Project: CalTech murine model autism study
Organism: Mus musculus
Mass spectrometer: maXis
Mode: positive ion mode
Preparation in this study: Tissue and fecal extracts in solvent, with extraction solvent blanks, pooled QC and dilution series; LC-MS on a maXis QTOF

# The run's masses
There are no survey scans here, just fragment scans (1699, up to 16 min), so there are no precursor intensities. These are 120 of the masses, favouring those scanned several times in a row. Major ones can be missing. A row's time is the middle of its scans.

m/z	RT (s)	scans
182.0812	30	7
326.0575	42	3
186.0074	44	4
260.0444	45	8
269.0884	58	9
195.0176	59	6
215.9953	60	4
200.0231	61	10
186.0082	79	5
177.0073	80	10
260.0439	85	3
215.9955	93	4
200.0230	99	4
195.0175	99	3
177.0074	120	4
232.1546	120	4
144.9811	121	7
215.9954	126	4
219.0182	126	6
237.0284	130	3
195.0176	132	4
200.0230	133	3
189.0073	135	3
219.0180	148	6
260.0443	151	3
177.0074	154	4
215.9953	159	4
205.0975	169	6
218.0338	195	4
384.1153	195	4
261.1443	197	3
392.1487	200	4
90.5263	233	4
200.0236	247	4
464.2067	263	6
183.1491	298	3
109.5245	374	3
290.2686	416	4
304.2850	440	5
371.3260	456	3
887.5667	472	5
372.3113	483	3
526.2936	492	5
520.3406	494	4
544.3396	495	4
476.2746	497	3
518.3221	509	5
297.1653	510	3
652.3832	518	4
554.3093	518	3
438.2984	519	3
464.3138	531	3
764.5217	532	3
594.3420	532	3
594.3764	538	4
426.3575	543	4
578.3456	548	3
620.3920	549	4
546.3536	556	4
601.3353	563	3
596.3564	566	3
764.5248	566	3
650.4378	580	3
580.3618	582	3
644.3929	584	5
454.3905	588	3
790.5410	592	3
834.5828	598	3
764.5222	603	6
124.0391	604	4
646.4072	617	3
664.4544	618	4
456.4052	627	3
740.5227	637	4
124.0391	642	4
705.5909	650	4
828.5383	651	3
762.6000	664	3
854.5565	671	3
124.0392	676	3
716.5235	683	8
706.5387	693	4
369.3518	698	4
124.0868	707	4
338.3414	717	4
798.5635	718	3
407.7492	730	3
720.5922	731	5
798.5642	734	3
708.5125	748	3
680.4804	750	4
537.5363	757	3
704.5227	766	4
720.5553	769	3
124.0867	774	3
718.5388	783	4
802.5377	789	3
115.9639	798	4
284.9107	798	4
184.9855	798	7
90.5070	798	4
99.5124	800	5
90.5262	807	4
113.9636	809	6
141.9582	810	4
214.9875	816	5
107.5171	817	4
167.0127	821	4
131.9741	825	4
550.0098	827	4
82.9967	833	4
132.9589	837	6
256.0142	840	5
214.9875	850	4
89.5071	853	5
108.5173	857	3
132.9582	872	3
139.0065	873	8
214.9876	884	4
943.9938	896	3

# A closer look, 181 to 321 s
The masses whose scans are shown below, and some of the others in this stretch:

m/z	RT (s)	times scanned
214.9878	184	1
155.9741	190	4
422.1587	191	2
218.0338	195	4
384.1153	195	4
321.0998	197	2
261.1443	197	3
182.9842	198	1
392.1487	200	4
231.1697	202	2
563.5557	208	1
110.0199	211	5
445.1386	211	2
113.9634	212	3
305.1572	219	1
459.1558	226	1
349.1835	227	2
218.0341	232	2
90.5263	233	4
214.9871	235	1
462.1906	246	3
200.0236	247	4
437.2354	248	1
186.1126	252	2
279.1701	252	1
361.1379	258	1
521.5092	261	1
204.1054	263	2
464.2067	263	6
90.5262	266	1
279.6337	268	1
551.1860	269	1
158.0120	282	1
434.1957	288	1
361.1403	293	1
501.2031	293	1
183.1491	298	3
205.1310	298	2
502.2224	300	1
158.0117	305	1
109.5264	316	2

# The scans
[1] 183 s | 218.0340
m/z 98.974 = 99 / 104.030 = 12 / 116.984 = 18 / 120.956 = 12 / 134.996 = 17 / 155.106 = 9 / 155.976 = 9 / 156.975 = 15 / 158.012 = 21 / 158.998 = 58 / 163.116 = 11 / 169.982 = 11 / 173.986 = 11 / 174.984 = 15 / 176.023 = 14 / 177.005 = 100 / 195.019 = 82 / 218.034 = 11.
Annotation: Losses from the precursor: C2H2O to 176.023, C2H4O2 to 158.012.

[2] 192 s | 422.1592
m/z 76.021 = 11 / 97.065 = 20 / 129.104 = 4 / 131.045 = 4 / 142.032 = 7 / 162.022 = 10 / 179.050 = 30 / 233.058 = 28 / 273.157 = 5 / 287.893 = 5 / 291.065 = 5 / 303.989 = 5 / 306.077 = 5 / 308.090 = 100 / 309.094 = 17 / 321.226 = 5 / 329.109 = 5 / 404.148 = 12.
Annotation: Losses from the precursor: H2O to 404.148. Tentative formulas, best first: C16H28N3O8S+ 0.26.

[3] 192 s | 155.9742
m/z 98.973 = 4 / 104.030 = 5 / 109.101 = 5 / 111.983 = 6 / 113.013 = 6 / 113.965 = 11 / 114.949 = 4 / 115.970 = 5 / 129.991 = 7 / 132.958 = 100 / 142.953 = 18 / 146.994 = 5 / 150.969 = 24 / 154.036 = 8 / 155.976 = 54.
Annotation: Likely inorganic or metal-containing ion. (p = 0.80)

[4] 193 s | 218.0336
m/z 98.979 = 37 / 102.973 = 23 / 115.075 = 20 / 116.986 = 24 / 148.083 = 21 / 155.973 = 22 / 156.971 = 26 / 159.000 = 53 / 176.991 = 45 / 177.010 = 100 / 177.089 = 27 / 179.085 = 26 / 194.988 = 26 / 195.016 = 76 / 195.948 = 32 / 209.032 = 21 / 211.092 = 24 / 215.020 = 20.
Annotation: Unknown.

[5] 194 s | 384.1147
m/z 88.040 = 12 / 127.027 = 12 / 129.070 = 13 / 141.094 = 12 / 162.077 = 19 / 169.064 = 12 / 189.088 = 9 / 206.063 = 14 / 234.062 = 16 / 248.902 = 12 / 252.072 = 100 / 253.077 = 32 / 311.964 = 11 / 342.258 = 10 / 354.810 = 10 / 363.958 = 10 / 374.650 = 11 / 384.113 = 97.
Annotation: Tentatively S-N6-succinyladenosine, O=C(O)CC(Nc1ncnc2c1ncn2C1OC(CO)C(O)C1O)C(=O)O (C14H17N5O8, [M+H]+). (p = 0.52).
Peak assignments: 88.040: C3H6NO2+ | 129.070: C10H9+ | 252.072: C9H10N5O4+ | 384.113: C14H18N5O8+ precursor
Candidates for C14H17N5O8 [M+H]+, with the chance of each: 0.52 S-N6-succinyladenosine, O=C(O)CC(Nc1ncnc2c1ncn2C1OC(CO)C(O)C1O)C(=O)O | 0.06 Nc1nc2c(c(=O)[nH]1)n(CC=CC(=O)O)c(=O)n2C1OC(CO)C(O)C1O | 0.04 O=C(O)CN(CC(=O)O)c1ncnc2c1ncn2C1OC(CO)C(O)C1O | 0.38 none of these

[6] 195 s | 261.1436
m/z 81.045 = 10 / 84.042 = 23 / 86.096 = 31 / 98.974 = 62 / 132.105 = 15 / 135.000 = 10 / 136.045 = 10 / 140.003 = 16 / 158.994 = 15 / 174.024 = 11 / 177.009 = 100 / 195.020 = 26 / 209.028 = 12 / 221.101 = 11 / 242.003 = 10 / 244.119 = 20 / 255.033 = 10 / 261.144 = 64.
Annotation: The ion is C11H21N2O5+. A better scan would help confirm this. Much of the strong signal is not assigned to this ion.

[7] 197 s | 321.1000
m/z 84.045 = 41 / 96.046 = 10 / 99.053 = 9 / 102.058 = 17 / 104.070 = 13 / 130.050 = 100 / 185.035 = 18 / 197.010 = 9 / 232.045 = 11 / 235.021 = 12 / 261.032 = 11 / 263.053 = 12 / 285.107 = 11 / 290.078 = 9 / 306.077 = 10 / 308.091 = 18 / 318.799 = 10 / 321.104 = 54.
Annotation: Not annotated.

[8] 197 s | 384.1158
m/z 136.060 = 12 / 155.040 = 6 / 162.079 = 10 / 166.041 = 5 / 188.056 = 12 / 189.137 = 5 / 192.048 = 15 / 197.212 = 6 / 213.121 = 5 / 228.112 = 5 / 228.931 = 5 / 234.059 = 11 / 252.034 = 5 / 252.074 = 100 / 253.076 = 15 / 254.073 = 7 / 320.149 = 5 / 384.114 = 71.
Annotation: Likely S-N6-succinyladenosine, O=C(O)CC(Nc1ncnc2c1ncn2C1OC(CO)C(O)C1O)C(=O)O (C14H17N5O8, [M+H]+). (p = 0.84).
Peak assignments: 136.060: C4H10NO4+ | 189.137: C12H17N2+ | 228.112: C13H14N3O+ | 254.073: C5H12N5O7+ | 384.114: C14H18N5O8+ precursor
Candidates for C14H17N5O8 [M+H]+, with the chance of each: 0.84 S-N6-succinyladenosine, O=C(O)CC(Nc1ncnc2c1ncn2C1OC(CO)C(O)C1O)C(=O)O | 0.16 none of these

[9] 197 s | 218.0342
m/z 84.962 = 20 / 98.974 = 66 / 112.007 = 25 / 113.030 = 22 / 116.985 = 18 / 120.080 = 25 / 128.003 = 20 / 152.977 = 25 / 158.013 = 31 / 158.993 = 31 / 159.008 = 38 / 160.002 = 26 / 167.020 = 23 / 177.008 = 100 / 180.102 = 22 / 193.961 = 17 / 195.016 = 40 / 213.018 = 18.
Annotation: Losses from the precursor: C2H4O2 to 158.013.

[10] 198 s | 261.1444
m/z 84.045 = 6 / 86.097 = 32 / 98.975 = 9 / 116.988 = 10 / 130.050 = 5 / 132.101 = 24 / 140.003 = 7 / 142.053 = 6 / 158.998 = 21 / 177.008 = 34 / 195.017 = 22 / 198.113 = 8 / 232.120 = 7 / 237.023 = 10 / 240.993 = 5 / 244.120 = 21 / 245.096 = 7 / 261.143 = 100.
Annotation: The ion is C11H21N2O5+.

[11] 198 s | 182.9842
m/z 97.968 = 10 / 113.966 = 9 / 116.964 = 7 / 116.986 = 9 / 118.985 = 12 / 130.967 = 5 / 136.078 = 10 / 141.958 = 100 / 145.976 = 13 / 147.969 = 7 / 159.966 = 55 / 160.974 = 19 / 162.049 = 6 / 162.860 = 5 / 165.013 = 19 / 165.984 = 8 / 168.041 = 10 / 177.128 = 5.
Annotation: Likely inorganic or metal-containing ion. (p = 0.80)

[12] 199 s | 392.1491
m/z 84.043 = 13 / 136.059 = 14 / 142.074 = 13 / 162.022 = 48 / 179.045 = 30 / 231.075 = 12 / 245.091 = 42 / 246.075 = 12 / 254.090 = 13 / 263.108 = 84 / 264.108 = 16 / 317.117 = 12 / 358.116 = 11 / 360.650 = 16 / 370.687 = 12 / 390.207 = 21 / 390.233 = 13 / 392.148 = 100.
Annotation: Losses from the precursor: C2H5NO2 to 317.117, C5H7NO3 to 263.108.

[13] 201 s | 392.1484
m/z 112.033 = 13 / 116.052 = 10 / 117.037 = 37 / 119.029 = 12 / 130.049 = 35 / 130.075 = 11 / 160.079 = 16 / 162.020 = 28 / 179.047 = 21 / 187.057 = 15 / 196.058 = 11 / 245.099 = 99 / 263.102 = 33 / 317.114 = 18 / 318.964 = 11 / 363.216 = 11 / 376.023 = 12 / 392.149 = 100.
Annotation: Losses from the precursor: C2H5NO2 to 317.114.

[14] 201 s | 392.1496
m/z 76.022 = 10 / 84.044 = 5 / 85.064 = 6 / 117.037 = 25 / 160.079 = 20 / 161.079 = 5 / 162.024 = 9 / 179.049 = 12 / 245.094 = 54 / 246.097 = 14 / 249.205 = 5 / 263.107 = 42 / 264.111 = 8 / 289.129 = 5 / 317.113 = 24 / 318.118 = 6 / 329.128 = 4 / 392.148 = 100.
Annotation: Losses from the precursor: C5H7NO3 to 263.107.

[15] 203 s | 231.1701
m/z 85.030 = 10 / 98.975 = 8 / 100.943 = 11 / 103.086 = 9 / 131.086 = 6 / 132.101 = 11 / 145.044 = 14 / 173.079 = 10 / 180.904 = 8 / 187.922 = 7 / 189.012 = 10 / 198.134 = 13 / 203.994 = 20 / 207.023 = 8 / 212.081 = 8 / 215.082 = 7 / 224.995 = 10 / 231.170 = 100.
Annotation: The ion is C11H23N2O3+. A better scan would help confirm this.

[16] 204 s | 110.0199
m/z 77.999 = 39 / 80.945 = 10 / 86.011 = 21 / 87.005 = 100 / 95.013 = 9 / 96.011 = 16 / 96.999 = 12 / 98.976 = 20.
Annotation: Likely inorganic or metal-containing ion. A better scan would help confirm this. (p = 0.80)

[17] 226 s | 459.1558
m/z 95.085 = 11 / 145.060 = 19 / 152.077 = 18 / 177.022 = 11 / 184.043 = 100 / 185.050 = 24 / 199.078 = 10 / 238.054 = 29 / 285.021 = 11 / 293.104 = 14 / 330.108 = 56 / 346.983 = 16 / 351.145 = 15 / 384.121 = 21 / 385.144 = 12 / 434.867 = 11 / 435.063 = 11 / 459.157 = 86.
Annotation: Losses from the precursor: C2H5NO2 to 384.121.

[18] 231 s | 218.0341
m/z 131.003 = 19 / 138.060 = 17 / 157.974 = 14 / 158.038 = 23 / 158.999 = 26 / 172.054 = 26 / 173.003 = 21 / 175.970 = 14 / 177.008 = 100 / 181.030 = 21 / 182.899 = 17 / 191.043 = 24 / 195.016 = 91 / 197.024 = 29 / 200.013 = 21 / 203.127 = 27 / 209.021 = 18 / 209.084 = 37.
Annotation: Unknown.

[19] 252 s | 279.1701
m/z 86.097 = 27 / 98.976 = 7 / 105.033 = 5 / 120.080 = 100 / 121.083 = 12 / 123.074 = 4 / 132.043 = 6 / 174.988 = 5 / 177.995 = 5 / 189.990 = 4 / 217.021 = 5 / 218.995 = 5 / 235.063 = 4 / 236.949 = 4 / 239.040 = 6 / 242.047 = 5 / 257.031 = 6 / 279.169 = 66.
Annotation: C15H23N2O3+; most likely C15H22N2O3 as [M+H]+. No structure assigned. (p = 0.94). Class: Carboxylic acids and derivatives.
Peak assignments: 86.097: C5H12N+ | 105.033: C7H5O+ | 120.080: C8H10N+ | 132.043: C8H6NO+ | 279.169: C15H23N2O3+ precursor

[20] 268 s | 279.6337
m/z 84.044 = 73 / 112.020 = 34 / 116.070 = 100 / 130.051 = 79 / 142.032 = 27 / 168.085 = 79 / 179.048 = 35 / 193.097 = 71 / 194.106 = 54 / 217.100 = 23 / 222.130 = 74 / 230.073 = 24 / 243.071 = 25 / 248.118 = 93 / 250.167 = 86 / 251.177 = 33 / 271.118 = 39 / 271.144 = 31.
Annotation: Unknown.

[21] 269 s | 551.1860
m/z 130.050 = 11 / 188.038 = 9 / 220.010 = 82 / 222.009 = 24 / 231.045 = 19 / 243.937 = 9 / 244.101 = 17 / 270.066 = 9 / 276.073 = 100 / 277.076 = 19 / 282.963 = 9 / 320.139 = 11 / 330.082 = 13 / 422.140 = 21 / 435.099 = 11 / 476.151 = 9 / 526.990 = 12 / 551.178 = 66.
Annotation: Losses from the precursor: C5H7NO3 to 422.140. Tentative formulas, best first: C25H31N2O12+ 0.14.

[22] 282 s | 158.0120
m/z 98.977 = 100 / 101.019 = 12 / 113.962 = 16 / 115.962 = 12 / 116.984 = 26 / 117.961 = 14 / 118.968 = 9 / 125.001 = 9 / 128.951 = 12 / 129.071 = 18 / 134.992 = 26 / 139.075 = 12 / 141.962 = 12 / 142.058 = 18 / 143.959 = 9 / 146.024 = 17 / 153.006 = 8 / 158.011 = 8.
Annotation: The ion is C2H8NO5S+. This ion alone may not settle the call. Much of the strong signal is not assigned to this ion.

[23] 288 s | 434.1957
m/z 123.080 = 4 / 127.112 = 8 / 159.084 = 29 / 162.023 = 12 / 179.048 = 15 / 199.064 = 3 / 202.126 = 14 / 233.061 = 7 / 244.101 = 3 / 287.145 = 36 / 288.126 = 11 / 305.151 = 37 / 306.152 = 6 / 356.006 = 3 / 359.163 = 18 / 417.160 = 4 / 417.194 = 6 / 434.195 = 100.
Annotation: C18H32N3O7S+; most likely C18H31N3O7S as [M+H]+. No structure assigned. (p = 0.93). Class: Carboxylic acids and derivatives.
Peak assignments: 123.080: C8H11O+ | 127.112: C8H15O+ | 159.084: C8H15OS+ | 199.064: C6H15O5S+ | 202.126: C10H20NOS+ | 244.101: C11H18NO3S+ | 288.126: C13H22NO4S+ | 305.151: C13H25N2O4S+ | 359.163: C16H27N2O5S+ | 434.195: C18H32N3O7S+ precursor
Candidates for C18H31N3O7S [M+H]+, with the chance of each: 0.19 CCCCCC(=O)CCSCC(NC(=O)CCC(N)C(=O)O)C(=O)NCC(=O)O (in silico) | 0.81 none of these

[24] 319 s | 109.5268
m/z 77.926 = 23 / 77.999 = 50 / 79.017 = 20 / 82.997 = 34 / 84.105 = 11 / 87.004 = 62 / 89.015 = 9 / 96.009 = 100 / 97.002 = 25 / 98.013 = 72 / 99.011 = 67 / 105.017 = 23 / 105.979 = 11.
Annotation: No annotation.

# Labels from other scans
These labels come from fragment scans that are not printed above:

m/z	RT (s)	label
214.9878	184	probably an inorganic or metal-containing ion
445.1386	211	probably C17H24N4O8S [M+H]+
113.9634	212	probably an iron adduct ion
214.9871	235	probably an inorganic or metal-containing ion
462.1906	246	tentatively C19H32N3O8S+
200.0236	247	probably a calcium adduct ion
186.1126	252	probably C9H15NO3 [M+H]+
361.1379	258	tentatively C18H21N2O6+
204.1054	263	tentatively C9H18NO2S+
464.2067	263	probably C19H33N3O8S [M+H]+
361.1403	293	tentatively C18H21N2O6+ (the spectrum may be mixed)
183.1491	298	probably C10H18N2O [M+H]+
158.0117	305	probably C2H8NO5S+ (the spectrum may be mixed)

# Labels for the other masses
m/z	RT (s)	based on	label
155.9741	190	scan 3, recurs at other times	probably an inorganic or metal-containing ion (perhaps background, or a peak's tail)
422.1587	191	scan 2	no label
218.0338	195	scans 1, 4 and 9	no label
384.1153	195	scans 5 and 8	likely S-N6-succinyladenosine, C14H17N5O8 [M+H]+
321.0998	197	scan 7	no label
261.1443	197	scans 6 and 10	probably C11H21N2O5+ (the spectrum may be mixed)
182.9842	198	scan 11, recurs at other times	probably an inorganic or metal-containing ion (perhaps background, or a peak's tail)
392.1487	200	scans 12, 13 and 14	no label
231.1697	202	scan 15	probably C11H23N2O3+
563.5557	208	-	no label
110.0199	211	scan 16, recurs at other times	probably an inorganic or metal-containing ion (perhaps background, or a peak's tail)
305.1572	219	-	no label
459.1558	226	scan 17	no label
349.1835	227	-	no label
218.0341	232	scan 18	no label
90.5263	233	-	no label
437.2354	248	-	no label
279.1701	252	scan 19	probably C15H22N2O3 [M+H]+
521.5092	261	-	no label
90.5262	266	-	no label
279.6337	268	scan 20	no label
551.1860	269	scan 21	no label
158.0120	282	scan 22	probably C2H8NO5S+ (the spectrum may be mixed)
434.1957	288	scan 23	probably C18H31N3O7S [M+H]+
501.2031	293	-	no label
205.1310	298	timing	probably [M+Na]+ of the molecule that gives 183.1491 (C10H18N2O)
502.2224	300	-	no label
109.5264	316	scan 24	no label

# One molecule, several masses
- At 298 s, 2 masses probably come from one molecule, C10H18N2O: 183.1491 [M+H]+ and 205.1310 [M+Na]+.